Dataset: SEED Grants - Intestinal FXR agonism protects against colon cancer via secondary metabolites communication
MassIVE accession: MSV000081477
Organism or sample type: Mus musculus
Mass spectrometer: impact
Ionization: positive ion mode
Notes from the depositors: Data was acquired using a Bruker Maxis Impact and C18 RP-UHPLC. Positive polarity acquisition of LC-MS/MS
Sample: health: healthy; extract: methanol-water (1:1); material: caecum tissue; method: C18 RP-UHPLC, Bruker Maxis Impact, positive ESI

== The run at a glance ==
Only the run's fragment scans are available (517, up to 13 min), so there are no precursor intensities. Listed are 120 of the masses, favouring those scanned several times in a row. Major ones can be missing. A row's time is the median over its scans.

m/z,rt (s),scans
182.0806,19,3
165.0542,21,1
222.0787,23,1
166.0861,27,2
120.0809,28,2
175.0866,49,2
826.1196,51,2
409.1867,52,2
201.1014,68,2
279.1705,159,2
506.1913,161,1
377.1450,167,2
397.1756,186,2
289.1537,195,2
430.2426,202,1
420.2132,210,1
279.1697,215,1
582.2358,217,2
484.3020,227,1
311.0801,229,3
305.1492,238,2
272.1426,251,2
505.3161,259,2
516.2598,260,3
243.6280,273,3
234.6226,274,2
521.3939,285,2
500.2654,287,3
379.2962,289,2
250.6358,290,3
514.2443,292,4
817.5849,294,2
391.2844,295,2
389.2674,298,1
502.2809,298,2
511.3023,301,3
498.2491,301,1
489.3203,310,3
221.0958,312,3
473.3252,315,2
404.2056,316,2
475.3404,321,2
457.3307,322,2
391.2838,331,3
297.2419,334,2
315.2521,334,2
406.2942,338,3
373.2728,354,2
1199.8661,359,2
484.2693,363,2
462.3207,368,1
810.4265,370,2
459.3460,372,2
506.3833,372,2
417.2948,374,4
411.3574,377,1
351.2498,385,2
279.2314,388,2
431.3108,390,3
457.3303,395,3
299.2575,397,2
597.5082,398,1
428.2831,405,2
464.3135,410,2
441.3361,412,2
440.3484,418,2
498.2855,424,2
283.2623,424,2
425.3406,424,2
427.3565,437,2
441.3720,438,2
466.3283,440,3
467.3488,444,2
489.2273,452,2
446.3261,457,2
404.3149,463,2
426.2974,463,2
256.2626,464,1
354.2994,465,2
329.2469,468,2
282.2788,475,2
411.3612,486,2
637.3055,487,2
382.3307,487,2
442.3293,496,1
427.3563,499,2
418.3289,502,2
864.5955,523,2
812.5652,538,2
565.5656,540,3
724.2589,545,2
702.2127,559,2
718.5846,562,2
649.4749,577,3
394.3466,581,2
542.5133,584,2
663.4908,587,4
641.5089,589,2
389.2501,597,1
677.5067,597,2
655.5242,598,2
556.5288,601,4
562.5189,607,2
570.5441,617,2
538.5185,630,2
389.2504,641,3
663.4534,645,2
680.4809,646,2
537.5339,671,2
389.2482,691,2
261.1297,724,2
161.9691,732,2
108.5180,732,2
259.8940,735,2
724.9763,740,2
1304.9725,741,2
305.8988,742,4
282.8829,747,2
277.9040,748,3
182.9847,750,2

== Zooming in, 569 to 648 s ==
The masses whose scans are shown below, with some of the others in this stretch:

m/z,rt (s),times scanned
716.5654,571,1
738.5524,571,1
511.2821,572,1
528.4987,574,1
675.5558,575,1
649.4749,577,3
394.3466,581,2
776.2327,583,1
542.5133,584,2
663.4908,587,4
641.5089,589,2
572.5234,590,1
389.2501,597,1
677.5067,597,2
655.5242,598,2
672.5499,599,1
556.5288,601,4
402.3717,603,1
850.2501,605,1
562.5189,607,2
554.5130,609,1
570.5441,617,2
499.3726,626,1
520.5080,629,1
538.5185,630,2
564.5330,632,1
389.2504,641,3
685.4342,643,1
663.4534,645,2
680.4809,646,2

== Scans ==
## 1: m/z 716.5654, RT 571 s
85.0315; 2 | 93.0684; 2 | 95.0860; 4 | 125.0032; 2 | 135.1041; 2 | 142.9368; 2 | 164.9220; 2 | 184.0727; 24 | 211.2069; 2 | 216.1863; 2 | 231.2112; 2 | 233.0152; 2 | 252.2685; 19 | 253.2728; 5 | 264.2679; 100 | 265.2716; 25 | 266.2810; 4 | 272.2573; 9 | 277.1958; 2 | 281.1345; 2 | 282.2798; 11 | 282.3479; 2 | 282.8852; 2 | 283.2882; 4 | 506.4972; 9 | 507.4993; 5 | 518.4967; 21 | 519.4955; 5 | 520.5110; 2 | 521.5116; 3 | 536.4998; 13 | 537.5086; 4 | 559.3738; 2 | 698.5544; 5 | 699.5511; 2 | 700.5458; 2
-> Likely formula C40H77NO9 ([M+H]+, ion C40H78NO9+). Class: Sphingolipids.
Assigned peaks: 252.2685 C17H34N+ | 264.2679 C18H34N+ | 272.2573 C16H34NO2+ | 282.2798 C18H36NO+ | 698.5544 C40H76NO8+ (H2O lost)

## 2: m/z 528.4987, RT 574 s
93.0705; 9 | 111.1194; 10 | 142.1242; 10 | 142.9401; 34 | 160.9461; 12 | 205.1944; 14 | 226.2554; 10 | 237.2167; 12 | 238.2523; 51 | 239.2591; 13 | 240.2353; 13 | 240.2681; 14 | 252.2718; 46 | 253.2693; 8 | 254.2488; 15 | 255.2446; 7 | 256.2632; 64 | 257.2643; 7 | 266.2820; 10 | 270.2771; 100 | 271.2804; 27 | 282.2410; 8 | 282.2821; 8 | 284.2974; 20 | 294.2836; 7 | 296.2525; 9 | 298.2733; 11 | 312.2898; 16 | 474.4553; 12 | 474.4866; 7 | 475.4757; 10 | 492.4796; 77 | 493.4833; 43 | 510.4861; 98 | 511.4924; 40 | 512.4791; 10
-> Ion formula probably C32H66NO4+. A better scan would help confirm this.

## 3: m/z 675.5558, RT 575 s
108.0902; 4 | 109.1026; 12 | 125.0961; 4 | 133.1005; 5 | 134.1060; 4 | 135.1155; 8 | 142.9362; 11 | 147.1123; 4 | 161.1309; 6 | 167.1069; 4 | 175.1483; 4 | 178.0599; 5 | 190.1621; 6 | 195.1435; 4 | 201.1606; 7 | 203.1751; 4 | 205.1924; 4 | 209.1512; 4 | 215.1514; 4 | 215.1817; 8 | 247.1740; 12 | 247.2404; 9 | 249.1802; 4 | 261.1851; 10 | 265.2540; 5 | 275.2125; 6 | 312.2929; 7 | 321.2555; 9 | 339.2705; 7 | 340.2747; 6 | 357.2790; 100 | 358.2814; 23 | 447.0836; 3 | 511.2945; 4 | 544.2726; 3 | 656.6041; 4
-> Ion formula probably C42H75O6+.
Assigned peaks: 133.1005 C10H13+ | 261.1851 C17H25O2+ | 357.2790 C24H37O2+

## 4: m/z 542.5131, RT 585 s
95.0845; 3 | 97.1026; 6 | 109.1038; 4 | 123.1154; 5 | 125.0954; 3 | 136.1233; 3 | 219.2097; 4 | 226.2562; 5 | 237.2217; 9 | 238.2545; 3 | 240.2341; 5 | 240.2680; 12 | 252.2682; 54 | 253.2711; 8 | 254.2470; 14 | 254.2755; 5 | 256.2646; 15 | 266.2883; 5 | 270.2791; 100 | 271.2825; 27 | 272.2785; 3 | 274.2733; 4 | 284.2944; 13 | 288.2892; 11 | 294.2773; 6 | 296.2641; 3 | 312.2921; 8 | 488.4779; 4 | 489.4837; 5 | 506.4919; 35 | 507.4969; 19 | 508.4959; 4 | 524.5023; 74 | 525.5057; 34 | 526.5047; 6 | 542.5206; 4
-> Likely formula C33H67NO4 ([M+H]+, ion C33H68NO4+).
Assigned peaks: 237.2217 C16H29O+ | 240.2680 C16H34N+ | 252.2682 C17H34N+ | 254.2470 C16H32NO+ | 270.2791 C17H36NO+ | 274.2733 C16H36NO2+ | 284.2944 C18H38NO+ | 288.2892 C17H38NO2+ | 506.4919 C33H64NO2+ (2 H2O lost) | 524.5023 C33H66NO3+ (H2O lost)

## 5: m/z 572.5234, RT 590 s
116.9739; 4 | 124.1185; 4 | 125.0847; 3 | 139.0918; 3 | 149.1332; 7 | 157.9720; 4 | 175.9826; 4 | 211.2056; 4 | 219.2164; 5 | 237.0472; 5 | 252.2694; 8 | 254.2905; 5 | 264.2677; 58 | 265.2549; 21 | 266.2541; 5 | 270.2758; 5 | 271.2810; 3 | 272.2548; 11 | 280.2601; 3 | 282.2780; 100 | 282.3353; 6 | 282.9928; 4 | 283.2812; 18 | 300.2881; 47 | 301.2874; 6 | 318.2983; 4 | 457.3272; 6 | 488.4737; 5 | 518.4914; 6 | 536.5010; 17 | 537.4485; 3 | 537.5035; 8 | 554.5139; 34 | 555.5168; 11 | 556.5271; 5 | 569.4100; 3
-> Likely formula C34H69NO5 ([M+H]+, ion C34H70NO5+).
Assigned peaks: 149.1332 C11H17+ | 264.2677 C18H34N+ | 282.2780 C18H36NO+ | 300.2881 C18H38NO2+ | 301.2874 C22H37+ | 518.4914 C34H64NO2+ (3 H2O lost) | 536.5010 C34H66NO3+ (2 H2O lost) | 554.5139 C34H68NO4+ (H2O lost)

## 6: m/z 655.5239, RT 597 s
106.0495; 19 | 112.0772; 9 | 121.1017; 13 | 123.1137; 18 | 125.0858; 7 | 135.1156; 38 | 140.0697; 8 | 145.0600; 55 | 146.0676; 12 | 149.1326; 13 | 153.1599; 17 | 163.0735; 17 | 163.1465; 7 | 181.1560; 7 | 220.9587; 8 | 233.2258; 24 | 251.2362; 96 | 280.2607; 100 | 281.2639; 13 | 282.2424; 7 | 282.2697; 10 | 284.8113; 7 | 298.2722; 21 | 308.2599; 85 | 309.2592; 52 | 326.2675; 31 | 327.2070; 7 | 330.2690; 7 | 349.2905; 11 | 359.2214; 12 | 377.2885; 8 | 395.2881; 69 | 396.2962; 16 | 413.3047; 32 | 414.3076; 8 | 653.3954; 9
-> Likely formula C37H70N2O7 ([M+H]+, ion C37H71N2O7+).
Assigned peaks: 106.0495 C3H8NO3+ | 121.1017 C9H13+ | 135.1156 C10H15+ | 140.0697 C7H10NO2+ | 145.0600 C5H9N2O3+ | 149.1326 C11H17+ | 233.2258 C17H29+ | 251.2362 C17H31O+ | 282.2424 C17H32NO2+ | 326.2675 C19H36NO3+ | 327.2070 C20H27N2O2+ | 359.2214 C22H31O4+ | 377.2885 C20H41O6+ | 395.2881 C22H39N2O4+ | 396.2962 C19H42NO7+
Ranked candidates for C37H70N2O7 [M+H]+: CC(C)CCCCCCCCCCCC(=O)OC(CCCCCCCCCCCC(C)C)CC(=O)NCC(=O)NC(CO)C(=O)O: 49% | NAGlySer 15:0/17:0, CCCCCCCCCCCCCCC(=O)OC(CCCCCCCC)CCCCCCCC(=O)NCC(=O)NC(CO)C(=O)O: 5% | none of these: 46%

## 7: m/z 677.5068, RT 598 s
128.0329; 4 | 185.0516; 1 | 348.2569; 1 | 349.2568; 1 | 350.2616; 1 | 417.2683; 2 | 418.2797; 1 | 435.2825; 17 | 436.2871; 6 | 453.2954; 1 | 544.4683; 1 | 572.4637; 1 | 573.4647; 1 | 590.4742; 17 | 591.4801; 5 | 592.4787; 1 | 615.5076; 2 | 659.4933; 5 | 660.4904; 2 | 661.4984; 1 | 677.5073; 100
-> Elutes with scan 6, and together they fit one molecule, C37H70N2O7, as [M+H]+ there and [M+Na]+ here. So this ion is probably C37H70N2NaO7+.
Assigned peaks: 349.2568 C18H37O6+ | 418.2797 C21H40NO7+ | 435.2825 C22H40N2NaO5+ | 544.4683 C33H63NNaO3+ | 572.4637 C34H63NNaO4+ | 590.4742 C34H65NNaO5+ (C3H5NO2 lost) | 615.5076 C36H68N2NaO4+ (CH2O3 lost) | 659.4933 C37H68N2NaO6+ (H2O lost) | 677.5073 C37H70N2NaO7+ precursor
Ranked candidates for C37H70N2O7 [M+Na]+: CC(C)CCCCCCCCCCCC(=O)OC(CCCCCCCCCCCC(C)C)CC(=O)NCC(=O)NC(CO)C(=O)O: 48% | NAGlySer 15:0/17:0, CCCCCCCCCCCCCCC(=O)OC(CCCCCCCC)CCCCCCCC(=O)NCC(=O)NC(CO)C(=O)O: 7% | CCCC(C)CCCCCCCCCC(CC(=O)NCC(=O)NC(CO)C(=O)O)OC(=O)CCCCCCCCCCCC(C)C: 5% | none of these: 40%

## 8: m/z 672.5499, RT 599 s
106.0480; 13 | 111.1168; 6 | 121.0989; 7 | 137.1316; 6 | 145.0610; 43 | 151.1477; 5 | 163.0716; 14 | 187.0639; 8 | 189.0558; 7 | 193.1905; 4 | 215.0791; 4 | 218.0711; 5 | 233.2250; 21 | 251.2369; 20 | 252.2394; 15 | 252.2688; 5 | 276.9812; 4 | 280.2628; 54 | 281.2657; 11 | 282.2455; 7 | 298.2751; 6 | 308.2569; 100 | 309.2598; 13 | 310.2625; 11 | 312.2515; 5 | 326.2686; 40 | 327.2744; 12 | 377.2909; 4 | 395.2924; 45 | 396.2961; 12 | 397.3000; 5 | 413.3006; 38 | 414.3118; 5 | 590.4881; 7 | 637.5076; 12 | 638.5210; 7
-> Appears at about the same time as scan 6, and together they fit one molecule, C37H70N2O7, as [M+H]+ there and [M+NH4]+ here. So this ion is probably C37H74N3O7+.
Assigned peaks: 111.1168 C8H15+ | 137.1316 C10H17+ | 145.0610 C5H9N2O3+ | 151.1477 C11H19+ | 163.0716 C5H11N2O4+ | 233.2250 C17H29+ | 251.2369 C17H31O+ | 252.2688 C17H34N+ | 280.2628 C18H34NO+ | 308.2569 C19H34NO2+ | 312.2515 C18H34NO3+ | 326.2686 C19H36NO3+ | 413.3006 C22H41N2O5+ | 590.4881 C35H64N3O4+
Ranked candidates for C37H70N2O7 [M+NH4]+: CC(C)CCCCCCCCCCCC(=O)OC(CCCCCCCCCCCC(C)C)CC(=O)NCC(=O)NC(CO)C(=O)O: 46% | NAGlySer 15:0/17:0, CCCCCCCCCCCCCCC(=O)OC(CCCCCCCC)CCCCCCCC(=O)NCC(=O)NC(CO)C(=O)O: 8% | none of these: 46%

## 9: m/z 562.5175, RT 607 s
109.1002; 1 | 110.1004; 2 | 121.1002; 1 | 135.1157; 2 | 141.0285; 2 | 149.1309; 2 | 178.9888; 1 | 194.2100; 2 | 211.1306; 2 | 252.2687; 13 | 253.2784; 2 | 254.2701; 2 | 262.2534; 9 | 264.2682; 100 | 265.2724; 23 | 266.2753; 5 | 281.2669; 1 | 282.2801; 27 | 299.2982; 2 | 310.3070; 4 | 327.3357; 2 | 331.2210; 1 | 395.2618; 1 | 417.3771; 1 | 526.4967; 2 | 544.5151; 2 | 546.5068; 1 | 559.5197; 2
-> The fragments point to ceramide: Cer 18:1;O2/18:2, C36H67NO3, [M+H]+.
Assigned peaks: 252.2687 C17H34N+ | 262.2534 C18H32N+ | 264.2682 C18H34N+

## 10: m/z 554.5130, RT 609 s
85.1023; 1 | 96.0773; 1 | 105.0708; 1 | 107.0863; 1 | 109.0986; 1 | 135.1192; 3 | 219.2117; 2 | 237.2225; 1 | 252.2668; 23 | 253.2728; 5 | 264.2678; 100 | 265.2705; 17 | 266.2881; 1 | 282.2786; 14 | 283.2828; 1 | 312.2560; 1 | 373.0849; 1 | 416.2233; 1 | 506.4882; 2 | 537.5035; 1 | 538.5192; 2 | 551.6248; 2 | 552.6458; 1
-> Ion formula probably C34H68NO4+. Another ion of the same compound would help confirm this.
Assigned peaks: 264.2678 C18H34N+ | 282.2786 C18H36NO+

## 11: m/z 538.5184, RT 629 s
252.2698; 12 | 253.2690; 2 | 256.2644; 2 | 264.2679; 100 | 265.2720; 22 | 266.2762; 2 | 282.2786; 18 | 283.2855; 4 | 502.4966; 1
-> ceramide; Cer 18:1;O2/16:0; C34H67NO3; [M+H]+.
Assigned peaks: 264.2679 C18H34N+ | 282.2786 C18H36NO+

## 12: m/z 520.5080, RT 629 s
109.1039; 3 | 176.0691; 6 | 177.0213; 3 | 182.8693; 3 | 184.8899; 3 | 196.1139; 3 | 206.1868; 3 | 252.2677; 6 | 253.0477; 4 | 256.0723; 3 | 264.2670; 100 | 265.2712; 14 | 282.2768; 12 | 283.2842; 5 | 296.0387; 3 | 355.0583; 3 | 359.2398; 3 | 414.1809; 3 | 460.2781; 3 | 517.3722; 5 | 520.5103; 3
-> [M+H-H2O]+ of Cer 18:1;O2/16:0, C34H67NO3 (rule-based lipid annotation). Double-bond positions are not determined.
Assigned peaks: 252.2677 C17H34N+ | 264.2670 C18H34N+ | 520.5103 C34H66NO2+ precursor

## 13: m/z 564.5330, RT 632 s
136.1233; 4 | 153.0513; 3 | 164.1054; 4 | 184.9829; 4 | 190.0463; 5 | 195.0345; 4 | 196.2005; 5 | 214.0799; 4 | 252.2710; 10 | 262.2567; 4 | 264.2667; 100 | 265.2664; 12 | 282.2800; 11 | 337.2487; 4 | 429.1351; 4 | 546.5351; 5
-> The fragments point to ceramide: Cer 18:1;O2/18:1, C36H69NO3, [M+H]+. Double-bond positions are not determined.

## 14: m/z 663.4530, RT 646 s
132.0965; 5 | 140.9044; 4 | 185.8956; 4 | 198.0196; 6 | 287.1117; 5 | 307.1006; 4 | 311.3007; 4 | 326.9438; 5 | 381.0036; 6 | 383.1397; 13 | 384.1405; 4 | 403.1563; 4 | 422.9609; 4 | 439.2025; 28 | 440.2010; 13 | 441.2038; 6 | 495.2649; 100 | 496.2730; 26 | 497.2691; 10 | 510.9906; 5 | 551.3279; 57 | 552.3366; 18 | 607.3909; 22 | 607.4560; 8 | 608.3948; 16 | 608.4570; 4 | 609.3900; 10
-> Putatively Tris(2,4-di-tert-butylphenyl)phosphate (C42H63O4P, [M+H]+): CC(C)(C)c1ccc(OP(=O)(Oc2ccc(C(C)(C)C)cc2C(C)(C)C)Oc2ccc(C(C)(C)C)cc2C(C)(C)C)c(C(C)(C)C)c1.
Assigned peaks: 383.1397 C22H24O4P+ | 439.2025 C26H32O4P+ | 495.2649 C30H40O4P+ | 496.2730 C30H41O4P+• | 551.3279 C34H48O4P+ | 552.3366 C34H49O4P+• | 607.3909 C38H56O4P+ (C4H8 lost)

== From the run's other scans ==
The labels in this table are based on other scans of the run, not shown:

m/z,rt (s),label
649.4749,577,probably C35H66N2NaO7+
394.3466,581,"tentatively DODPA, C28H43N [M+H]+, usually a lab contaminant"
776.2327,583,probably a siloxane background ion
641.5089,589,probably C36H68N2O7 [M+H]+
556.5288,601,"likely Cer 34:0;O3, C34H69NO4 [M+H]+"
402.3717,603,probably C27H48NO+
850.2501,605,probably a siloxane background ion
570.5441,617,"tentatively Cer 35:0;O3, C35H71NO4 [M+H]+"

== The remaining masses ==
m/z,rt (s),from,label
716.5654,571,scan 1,probably C40H77NO9 [M+H]+
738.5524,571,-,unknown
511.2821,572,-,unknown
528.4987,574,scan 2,tentatively C32H66NO4+
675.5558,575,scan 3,tentatively C42H75O6+
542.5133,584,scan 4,probably C33H67NO4 [M+H]+
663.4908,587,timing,probably [M+Na]+ of the molecule that gives 641.5089 (C36H68N2O7)
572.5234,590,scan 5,probably C34H69NO5 [M+H]+
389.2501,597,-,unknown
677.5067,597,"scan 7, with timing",probably [M+Na]+ of the molecule that gives 655.5242 (C37H70N2O7)
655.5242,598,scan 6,probably C37H70N2O7 [M+H]+
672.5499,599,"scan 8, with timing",probably [M+NH4]+ of the molecule that gives 655.5242 (C37H70N2O7)
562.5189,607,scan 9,"Cer 18:1;O2/18:2, C36H67NO3 [M+H]+"
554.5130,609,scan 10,tentatively C34H68NO4+
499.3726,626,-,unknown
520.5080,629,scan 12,"Cer 18:1;O2/16:0, C34H67NO3 [M+H-H2O]+"
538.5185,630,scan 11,"Cer 18:1;O2/16:0, C34H67NO3 [M+H]+"
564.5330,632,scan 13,"Cer 18:1;O2/18:1, C36H69NO3 [M+H]+"
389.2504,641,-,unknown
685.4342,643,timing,"probably [M+Na]+ of the molecule that gives 663.4534 (putatively Tris(2,4-di-tert-butylphenyl)phosphate), usually a lab contaminant"
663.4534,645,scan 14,"putatively Tris(2,4-di-tert-butylphenyl)phosphate, C42H63O4P [M+H]+, usually a lab contaminant"
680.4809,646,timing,"probably [M+NH4]+ of the molecule that gives 663.4534 (putatively Tris(2,4-di-tert-butylphenyl)phosphate), usually a lab contaminant"

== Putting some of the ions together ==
- At 589 s, 2 masses probably come from one molecule, C36H68N2O7: 641.5089 [M+H]+ and 663.4908 [M+Na]+.
- At 598 s, 3 masses probably come from one molecule, C37H70N2O7: 655.5242 [M+H]+, 677.5067 [M+Na]+ and 672.5499 [M+NH4]+.
- At 645 s, 3 masses probably come from one molecule, putatively Tris(2,4-di-tert-butylphenyl)phosphate (C42H63O4P), usually a lab contaminant: 663.4534 [M+H]+, 685.4342 [M+Na]+ and 680.4809 [M+NH4]+.